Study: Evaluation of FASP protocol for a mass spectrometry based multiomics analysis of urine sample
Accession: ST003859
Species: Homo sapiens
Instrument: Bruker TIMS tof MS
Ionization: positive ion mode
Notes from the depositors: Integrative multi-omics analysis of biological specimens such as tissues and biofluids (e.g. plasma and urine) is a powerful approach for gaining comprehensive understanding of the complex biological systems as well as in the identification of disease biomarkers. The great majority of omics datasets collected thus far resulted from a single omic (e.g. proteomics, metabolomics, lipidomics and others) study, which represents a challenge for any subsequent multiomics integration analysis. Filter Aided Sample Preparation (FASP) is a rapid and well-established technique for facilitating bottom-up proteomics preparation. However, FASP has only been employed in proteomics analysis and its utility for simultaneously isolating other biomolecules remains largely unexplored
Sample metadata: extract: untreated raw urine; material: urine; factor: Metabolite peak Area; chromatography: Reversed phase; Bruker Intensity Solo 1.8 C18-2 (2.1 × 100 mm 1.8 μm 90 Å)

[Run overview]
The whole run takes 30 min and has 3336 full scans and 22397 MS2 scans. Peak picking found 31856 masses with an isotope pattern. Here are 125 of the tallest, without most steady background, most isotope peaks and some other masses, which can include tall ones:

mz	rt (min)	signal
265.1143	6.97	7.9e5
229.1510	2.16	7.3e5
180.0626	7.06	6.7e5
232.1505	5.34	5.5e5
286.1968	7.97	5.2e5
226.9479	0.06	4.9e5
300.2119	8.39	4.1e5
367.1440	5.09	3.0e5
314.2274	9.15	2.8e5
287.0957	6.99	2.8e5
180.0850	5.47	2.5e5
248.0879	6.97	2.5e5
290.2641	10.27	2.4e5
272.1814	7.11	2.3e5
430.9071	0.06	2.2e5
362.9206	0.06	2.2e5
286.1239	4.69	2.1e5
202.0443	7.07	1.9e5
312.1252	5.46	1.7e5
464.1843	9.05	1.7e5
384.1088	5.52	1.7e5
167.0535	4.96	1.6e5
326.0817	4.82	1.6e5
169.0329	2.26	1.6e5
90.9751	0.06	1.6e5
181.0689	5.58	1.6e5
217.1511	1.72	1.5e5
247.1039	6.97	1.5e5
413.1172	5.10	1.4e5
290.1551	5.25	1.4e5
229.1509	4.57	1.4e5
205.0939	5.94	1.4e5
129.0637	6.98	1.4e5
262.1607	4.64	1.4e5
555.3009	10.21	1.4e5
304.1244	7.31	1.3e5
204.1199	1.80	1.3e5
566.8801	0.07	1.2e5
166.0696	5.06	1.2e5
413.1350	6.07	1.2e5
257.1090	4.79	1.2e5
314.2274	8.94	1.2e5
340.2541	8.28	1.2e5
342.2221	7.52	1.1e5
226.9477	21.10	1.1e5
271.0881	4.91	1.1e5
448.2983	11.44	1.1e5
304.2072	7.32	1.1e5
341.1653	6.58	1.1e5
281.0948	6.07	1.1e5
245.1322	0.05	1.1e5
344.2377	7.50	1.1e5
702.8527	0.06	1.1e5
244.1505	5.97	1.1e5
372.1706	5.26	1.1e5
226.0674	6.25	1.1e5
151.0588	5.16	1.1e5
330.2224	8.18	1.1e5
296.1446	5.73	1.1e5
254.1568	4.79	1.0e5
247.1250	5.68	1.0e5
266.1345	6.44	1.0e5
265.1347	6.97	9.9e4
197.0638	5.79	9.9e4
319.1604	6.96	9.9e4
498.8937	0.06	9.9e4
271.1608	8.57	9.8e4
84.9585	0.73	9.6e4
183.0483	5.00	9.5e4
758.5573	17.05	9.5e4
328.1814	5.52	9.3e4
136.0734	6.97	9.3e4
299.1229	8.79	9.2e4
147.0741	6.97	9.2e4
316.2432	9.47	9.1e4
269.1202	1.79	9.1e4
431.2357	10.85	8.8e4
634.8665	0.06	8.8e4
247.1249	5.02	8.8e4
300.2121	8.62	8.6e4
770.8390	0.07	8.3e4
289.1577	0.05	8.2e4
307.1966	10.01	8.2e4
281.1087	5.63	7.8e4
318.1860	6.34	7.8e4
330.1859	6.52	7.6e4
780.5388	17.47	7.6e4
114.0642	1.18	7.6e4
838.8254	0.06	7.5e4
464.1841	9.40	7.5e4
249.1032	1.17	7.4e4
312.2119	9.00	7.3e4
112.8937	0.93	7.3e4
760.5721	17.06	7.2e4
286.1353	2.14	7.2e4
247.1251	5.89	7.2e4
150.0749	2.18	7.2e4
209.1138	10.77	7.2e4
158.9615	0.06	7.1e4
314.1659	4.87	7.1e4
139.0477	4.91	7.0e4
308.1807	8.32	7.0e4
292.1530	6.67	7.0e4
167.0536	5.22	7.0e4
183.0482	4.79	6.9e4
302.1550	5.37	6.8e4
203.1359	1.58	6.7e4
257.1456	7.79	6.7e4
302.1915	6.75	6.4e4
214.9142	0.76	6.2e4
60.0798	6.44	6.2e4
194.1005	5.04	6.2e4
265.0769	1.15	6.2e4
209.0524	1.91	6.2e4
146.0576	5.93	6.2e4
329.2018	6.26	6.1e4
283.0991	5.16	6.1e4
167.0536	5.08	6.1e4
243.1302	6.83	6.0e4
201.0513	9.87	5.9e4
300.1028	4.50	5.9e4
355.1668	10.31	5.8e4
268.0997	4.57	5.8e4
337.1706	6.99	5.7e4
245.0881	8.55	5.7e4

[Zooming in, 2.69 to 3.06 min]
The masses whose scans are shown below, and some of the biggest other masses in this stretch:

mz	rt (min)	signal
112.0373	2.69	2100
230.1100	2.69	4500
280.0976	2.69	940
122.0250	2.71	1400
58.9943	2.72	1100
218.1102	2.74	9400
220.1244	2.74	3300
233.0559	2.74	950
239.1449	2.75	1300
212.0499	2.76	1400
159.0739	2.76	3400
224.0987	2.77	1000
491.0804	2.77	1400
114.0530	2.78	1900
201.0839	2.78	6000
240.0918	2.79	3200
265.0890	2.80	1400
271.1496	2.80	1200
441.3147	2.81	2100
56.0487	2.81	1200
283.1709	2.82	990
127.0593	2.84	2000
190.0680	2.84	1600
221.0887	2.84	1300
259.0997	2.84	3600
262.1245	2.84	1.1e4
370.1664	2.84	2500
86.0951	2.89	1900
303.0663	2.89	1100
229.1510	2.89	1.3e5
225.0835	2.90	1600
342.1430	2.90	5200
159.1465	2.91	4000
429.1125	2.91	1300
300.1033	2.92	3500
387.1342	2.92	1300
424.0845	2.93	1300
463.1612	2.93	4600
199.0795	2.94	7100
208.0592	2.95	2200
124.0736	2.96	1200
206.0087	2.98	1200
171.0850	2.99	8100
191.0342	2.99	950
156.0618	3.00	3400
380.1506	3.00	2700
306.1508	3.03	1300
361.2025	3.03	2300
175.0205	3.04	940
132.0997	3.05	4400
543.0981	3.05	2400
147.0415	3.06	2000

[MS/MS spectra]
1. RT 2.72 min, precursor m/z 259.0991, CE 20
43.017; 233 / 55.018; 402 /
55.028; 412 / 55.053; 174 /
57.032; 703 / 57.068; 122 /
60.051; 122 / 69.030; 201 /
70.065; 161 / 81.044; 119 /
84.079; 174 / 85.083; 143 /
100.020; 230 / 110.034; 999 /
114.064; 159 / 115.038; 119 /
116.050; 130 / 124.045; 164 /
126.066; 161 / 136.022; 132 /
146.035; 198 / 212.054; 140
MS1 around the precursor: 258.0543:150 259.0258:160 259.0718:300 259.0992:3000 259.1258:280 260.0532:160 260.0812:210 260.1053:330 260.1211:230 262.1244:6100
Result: Tentatively Acadesine, NC(=O)c1ncn(C2OC(CO)C(O)C2O)c1N (C9H14N4O5, [M+H]+). This scan alone may not settle the call. Estimated probability 0.54.
Candidates for C9H14N4O5 [M+H]+, with the chance of each: Acadesine, NC(=O)c1ncn(C2OC(CO)C(O)C2O)c1N (54%); none of these (46%)

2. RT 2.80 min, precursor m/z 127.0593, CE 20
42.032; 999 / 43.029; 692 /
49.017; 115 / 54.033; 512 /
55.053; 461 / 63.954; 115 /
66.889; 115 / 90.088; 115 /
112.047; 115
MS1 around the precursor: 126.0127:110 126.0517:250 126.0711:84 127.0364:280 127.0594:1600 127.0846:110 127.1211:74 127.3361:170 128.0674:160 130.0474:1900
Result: Ion formula probably C4H7N4O+. This scan alone may not settle the call. Estimated probability 0.72.

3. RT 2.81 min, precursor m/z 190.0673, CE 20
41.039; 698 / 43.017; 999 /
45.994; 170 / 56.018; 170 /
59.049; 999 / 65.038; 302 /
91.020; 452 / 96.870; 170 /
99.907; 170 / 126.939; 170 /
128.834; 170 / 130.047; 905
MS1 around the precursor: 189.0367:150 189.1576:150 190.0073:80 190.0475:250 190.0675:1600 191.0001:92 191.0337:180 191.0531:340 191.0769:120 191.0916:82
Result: Neutral losses: C2H4O2 to 130.047. Ion formula probably C7H12NO5+. This scan alone may not settle the call. Estimated probability 0.88.

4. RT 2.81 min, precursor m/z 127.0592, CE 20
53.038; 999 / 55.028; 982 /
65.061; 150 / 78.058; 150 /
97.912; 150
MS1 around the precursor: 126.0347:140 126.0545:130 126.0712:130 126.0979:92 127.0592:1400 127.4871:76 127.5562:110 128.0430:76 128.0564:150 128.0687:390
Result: Ion formula probably C4H7N4O+. This scan alone may not settle the call.

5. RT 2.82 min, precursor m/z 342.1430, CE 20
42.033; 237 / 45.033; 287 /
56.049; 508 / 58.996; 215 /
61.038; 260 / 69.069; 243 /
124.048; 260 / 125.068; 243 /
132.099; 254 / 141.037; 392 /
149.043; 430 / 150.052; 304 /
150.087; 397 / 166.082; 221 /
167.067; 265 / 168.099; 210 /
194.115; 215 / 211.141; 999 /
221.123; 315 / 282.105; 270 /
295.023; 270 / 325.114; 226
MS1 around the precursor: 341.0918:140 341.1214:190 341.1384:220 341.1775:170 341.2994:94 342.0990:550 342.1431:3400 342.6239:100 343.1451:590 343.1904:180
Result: Neutral losses: NH3 to 325.114. Low-mass fragments fit 69.069 C5H9+, 56.049 C3H6N+, 45.033 C2H5O+, 42.033 C2H4N+. No formula scored well. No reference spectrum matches.

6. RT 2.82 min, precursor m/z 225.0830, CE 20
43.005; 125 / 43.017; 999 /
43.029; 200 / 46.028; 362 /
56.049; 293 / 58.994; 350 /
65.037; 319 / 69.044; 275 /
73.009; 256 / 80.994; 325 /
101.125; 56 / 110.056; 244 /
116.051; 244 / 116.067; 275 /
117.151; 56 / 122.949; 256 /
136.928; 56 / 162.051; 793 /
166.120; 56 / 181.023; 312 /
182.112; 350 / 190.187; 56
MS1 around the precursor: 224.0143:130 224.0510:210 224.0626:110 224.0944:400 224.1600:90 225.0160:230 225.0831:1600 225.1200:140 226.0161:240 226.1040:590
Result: Low-mass fragments fit 69.044 C3H5N2+, 56.049 C3H6N+, 43.017 C2H3O+. No formula scored well. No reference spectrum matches.

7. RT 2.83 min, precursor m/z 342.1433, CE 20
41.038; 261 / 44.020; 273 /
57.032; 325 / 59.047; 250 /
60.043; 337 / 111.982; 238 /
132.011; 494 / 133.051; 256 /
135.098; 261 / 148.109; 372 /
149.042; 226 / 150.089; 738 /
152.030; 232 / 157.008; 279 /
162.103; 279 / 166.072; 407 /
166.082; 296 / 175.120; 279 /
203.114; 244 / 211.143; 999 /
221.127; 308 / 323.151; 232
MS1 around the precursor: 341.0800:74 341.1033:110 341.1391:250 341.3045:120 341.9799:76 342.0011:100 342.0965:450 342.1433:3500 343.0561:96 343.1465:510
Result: Low-mass fragments fit 60.043 C2H6NO+, 59.047 C3H7O+, 57.032 C3H5O+, 41.038 C3H5+. No formula scored well. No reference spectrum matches.

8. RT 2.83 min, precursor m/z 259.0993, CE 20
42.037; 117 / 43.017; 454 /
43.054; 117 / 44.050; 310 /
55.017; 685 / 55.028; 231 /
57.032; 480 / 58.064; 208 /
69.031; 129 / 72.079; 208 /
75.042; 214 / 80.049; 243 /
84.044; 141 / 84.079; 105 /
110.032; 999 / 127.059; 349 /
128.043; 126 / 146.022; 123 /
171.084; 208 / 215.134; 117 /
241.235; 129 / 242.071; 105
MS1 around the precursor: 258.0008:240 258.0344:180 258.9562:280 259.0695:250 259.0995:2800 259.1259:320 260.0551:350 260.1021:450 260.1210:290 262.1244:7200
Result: Neutral losses: NH3 to 242.071, C5H8O4 to 127.059. Tentatively Acadesine, NC(=O)c1ncn(C2OC(CO)C(O)C2O)c1N (C9H14N4O5, [M+H]+). This scan alone may not settle the call. Estimated probability 0.54.
Candidates for C9H14N4O5 [M+H]+, with the chance of each: Acadesine, NC(=O)c1ncn(C2OC(CO)C(O)C2O)c1N (54%); NC(=O)c1nn(C2OC(CO)C(O)C2O)cc1N (4%); Nc1nc[nH]c1C(=O)NC1OC(CO)C(O)C1O (3%); none of these (39%)

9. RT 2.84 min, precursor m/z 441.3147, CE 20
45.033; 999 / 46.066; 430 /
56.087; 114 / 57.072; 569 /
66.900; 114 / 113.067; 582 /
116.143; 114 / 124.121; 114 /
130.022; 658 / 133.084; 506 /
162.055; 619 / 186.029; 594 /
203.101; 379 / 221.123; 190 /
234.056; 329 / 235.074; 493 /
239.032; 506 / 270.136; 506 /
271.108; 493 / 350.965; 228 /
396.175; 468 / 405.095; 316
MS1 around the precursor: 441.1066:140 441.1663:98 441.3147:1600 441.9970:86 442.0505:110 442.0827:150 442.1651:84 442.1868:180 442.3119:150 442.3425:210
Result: Low-mass fragments fit 116.143 C7H18N+, 46.066 C2H8N+, 45.033 C2H5O+. No formula scored well. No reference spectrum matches.

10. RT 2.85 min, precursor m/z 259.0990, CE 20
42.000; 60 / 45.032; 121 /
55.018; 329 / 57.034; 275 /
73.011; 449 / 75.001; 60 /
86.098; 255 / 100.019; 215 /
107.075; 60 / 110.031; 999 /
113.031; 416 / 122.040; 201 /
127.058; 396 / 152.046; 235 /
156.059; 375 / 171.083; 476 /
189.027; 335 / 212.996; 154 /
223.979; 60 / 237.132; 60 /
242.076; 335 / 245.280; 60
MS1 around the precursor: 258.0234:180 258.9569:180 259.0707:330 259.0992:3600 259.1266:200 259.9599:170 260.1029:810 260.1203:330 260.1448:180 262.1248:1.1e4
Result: Neutral losses: C5H8O4 to 127.058. Tentatively Acadesine, NC(=O)c1ncn(C2OC(CO)C(O)C2O)c1N (C9H14N4O5, [M+H]+). This scan alone may not settle the call. Estimated probability 0.56.
Candidates for C9H14N4O5 [M+H]+, with the chance of each: Acadesine, NC(=O)c1ncn(C2OC(CO)C(O)C2O)c1N (56%); NC(=O)c1nn(C2OC(CO)C(O)C2O)cc1N (4%); Nc1nc[nH]c1C(=O)NC1OC(CO)C(O)C1O (3%); none of these (37%)

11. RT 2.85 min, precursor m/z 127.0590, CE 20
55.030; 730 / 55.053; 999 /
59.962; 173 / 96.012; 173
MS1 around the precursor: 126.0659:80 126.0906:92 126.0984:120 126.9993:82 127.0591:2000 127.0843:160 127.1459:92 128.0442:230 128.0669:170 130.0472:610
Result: Elutes with scan 8, whose fragments include this mass, so it may be a piece formed before the scan. From this scan alone: Composition C4H7N4O+; not identified further. This scan alone may not settle the call.

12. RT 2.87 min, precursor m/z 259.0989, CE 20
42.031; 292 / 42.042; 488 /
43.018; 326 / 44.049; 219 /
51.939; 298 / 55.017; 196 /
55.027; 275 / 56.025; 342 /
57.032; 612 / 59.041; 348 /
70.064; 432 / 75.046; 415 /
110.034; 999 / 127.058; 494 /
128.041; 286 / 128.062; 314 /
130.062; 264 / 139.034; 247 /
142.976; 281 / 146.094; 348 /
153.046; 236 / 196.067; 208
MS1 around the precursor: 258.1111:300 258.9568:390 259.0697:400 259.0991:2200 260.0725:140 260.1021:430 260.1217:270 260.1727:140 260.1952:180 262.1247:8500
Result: Neutral losses: C5H8O4 to 127.058. Tentatively Acadesine, NC(=O)c1ncn(C2OC(CO)C(O)C2O)c1N (C9H14N4O5, [M+H]+). This scan alone may not settle the call. Estimated probability 0.56.
Candidates for C9H14N4O5 [M+H]+, with the chance of each: Acadesine, NC(=O)c1ncn(C2OC(CO)C(O)C2O)c1N (56%); NC(=O)c1nn(C2OC(CO)C(O)C2O)cc1N (4%); Nc1nc[nH]c1C(=O)NC1OC(CO)C(O)C1O (3%); none of these (37%)

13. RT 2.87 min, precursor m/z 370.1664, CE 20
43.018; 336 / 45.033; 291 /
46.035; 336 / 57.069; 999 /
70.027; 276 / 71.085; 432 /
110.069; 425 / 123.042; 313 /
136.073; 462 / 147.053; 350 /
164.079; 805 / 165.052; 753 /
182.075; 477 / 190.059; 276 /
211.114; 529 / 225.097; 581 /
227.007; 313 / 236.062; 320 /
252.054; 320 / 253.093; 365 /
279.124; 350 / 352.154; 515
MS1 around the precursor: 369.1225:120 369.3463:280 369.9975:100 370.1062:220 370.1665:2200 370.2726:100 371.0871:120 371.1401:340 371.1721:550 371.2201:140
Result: Neutral losses: H2O to 352.154. Low-mass fragments fit 71.085 C5H11+, 70.027 C3H4NO+, 57.069 C4H9+, 45.033 C2H5O+, 43.018 C2H3O+. No formula scored well. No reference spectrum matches.

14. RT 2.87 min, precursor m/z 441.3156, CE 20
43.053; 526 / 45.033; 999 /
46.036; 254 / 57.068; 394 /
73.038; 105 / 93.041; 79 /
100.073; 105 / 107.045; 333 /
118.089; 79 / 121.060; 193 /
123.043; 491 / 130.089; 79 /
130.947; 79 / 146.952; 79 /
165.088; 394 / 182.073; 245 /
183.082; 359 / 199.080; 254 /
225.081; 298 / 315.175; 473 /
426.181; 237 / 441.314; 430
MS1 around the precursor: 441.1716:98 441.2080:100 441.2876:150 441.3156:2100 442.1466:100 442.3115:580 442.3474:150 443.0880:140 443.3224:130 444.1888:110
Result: Low-mass fragments fit 73.038 C2H5N2O+, 57.068 C4H9+, 45.033 C2H5O+, 43.053 C3H7+. No formula scored well. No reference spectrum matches.

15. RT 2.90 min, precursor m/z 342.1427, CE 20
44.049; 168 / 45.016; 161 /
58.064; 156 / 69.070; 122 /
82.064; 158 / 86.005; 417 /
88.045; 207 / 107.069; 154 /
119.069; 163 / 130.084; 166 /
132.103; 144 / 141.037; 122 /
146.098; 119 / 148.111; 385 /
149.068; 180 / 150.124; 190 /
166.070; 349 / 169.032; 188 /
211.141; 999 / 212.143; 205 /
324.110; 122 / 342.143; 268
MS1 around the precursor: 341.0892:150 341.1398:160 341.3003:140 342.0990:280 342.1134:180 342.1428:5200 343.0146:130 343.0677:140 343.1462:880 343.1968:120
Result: Low-mass fragments fit 132.103 C6H14NO2+, 119.069 C5H11O3+, 107.069 C4H11O3+, 58.064 C3H8N+, 44.049 C2H6N+. No formula scored well. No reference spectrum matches.

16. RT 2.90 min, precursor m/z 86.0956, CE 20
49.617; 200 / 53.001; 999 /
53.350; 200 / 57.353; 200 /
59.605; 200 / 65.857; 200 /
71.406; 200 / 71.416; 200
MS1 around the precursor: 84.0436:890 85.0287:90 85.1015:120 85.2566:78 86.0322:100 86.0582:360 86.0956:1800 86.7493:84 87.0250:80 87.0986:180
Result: Composition C5H12N+; not identified further. This scan alone may not settle the call. Much of the strong signal is not assigned to this ion.

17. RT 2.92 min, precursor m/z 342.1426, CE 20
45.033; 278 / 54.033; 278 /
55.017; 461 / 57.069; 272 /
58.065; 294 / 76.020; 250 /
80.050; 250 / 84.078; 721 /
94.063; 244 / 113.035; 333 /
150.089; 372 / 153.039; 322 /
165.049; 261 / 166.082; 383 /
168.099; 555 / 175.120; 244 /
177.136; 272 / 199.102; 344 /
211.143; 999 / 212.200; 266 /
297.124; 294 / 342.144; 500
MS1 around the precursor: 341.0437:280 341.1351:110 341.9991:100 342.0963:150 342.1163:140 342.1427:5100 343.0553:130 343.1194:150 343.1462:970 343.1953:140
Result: Neutral losses: CH3NO to 297.124. Low-mass fragments fit 58.065 C3H8N+, 57.069 C4H9+, 55.017 C3H3O+, 54.033 C3H4N+, 45.033 C2H5O+. No formula scored well. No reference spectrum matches.

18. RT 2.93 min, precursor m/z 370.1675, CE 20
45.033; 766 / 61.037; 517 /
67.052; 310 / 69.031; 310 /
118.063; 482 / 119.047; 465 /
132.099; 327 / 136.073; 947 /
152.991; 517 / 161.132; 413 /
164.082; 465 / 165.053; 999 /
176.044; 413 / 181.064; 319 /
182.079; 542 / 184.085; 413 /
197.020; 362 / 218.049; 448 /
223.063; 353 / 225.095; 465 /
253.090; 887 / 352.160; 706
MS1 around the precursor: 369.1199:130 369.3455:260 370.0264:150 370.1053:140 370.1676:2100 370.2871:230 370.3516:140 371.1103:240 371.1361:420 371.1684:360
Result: Neutral losses: H2O to 352.160. Low-mass fragments fit 45.033 C2H5O+. No formula scored well. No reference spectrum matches.

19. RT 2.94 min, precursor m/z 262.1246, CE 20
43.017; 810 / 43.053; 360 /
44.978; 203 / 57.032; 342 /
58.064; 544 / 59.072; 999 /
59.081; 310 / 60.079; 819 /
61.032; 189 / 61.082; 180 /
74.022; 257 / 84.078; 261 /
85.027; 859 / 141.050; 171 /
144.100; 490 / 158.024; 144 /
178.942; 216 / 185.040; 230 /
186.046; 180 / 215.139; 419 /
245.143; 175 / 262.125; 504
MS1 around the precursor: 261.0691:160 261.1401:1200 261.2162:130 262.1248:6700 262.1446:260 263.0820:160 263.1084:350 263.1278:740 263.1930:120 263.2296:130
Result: C11H20NO6+; most likely C11H19NO6 as [M+H]+. No structure assigned. This scan alone may not settle the call. Estimated probability 0.75.

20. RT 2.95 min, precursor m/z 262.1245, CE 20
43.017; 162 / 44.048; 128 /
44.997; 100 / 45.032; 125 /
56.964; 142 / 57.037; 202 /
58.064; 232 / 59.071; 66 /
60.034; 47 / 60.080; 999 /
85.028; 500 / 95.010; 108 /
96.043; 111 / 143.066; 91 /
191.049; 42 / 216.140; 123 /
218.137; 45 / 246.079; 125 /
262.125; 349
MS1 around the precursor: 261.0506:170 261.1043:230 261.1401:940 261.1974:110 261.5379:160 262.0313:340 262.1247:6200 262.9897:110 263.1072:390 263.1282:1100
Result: Assigned product ions: 85.028 C4H5O2+, 60.080 C3H10N+. A weak lead: CAR 4:1;O2, C11H19NO6, [M+H]+. Estimated probability 0.51.

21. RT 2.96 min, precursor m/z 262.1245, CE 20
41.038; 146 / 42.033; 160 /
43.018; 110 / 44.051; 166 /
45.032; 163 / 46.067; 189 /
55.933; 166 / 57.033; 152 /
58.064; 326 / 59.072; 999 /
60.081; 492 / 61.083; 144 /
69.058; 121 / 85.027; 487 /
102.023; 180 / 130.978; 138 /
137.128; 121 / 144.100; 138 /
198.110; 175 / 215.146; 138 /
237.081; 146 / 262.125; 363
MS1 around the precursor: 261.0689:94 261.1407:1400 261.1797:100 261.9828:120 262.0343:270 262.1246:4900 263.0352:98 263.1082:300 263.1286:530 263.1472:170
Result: Neutral losses: CH2O2 + H2O to 198.110. C11H20NO6+; most likely C11H19NO6 as [M+H]+. No structure assigned. This scan alone may not settle the call. Estimated probability 0.75.

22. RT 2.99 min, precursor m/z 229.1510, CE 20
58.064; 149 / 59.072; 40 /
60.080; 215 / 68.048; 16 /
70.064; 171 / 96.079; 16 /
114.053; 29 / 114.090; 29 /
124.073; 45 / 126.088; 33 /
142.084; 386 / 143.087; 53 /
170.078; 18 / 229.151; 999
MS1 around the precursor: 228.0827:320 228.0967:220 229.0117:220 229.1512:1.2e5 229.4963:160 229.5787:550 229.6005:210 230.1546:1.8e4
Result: Assigned ions: 142.084 C7H12NO2+, 60.080 C3H10N+. Tentatively Tmap, CC(C(=O)N1CCCC1C(=O)[O-])[N+](C)(C)C (C11H21N2O3, [M]+). Estimated probability 0.69.
Candidates for C11H20N2O3 [M]+, with the chance of each: Tmap, CC(C(=O)N1CCCC1C(=O)[O-])[N+](C)(C)C (69%); none of these (31%)

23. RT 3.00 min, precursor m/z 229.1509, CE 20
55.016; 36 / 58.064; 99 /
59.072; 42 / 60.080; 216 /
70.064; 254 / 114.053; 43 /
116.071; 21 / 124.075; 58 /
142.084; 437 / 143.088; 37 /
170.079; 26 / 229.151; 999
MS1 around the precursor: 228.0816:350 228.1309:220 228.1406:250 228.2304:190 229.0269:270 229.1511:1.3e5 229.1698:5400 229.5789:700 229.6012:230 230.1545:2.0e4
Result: Tentatively Tmap, CC(C(=O)N1CCCC1C(=O)[O-])[N+](C)(C)C (C11H21N2O3, [M]+). Estimated probability 0.70.
Candidates for C11H20N2O3 [M]+, with the chance of each: Tmap, CC(C(=O)N1CCCC1C(=O)[O-])[N+](C)(C)C (70%); none of these (30%)

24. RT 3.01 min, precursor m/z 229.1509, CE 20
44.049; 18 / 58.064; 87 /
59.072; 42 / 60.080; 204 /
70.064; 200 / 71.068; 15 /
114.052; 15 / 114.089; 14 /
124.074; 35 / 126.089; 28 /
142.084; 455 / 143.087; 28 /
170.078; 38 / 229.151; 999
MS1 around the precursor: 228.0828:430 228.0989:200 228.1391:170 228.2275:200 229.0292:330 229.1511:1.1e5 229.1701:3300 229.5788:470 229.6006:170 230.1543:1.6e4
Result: Tentatively Tmap, CC(C(=O)N1CCCC1C(=O)[O-])[N+](C)(C)C (C11H21N2O3, [M]+). Estimated probability 0.69.
Candidates for C11H20N2O3 [M]+, with the chance of each: Tmap, CC(C(=O)N1CCCC1C(=O)[O-])[N+](C)(C)C (69%); none of these (31%)

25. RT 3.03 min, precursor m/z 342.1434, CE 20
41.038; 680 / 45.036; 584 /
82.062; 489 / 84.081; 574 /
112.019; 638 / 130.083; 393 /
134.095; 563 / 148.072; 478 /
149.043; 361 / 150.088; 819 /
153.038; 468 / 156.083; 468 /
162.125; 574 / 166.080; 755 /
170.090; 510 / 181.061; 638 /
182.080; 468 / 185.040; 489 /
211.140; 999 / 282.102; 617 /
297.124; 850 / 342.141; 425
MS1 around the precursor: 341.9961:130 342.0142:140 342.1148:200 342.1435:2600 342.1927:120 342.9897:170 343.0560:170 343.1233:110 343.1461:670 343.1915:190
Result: Neutral losses: CH3NO to 297.124. Low-mass fragments fit 84.081 C5H10N+, 41.038 C3H5+. Often a marker: 84.081 (lysine or pipecolate immonium); isomers are possible. No formula scored well. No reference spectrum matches.

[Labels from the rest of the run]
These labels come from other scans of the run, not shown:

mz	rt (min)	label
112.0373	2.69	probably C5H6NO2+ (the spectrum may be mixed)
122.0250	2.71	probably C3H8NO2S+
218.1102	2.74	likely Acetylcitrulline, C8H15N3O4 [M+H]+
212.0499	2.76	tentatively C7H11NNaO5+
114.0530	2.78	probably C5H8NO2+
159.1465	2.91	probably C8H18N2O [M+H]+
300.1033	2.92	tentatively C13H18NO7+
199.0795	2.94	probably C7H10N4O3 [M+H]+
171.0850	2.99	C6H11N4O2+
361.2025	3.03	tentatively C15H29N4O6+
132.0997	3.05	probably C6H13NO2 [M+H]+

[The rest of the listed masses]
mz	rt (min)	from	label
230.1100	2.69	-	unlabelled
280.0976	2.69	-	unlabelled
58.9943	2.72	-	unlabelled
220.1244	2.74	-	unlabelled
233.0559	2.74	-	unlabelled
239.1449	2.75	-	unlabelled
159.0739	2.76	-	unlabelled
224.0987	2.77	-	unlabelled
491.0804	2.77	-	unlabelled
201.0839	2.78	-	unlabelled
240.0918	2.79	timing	probably [M+Na]+ of the molecule that gives 218.1102 (likely Acetylcitrulline)
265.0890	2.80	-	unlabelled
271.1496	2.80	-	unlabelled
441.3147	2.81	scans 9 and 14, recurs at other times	unlabelled (perhaps background, or a peak's tail)
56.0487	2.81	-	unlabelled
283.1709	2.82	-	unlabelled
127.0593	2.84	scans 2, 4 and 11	tentatively C4H7N4O+
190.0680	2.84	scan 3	tentatively C7H12NO5+
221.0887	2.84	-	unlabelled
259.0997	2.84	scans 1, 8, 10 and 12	tentatively Acadesine, C9H14N4O5 [M+H]+
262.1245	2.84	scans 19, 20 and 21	tentatively CAR 4:1;O2, C11H19NO6 [M+H]+
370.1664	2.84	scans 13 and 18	unlabelled
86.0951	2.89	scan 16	probably C5H12N+ (the spectrum may be mixed)
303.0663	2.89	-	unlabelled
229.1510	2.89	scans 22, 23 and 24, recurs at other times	tentatively Tmap, C11H21N2O3 [M]+ (perhaps background, or a peak's tail)
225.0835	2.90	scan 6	unlabelled
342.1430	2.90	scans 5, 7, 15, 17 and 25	unlabelled
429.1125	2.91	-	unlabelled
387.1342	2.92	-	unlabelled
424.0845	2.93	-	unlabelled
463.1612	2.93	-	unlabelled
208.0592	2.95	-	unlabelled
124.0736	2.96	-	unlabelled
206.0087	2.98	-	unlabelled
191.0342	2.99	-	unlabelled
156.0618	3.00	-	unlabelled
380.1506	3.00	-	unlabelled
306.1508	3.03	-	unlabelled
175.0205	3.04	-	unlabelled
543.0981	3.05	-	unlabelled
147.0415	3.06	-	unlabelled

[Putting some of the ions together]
- At 2.74 min, 2 masses probably come from one molecule, likely Acetylcitrulline (C8H15N3O4): 218.1102 [M+H]+ and 240.0918 [M+Na]+.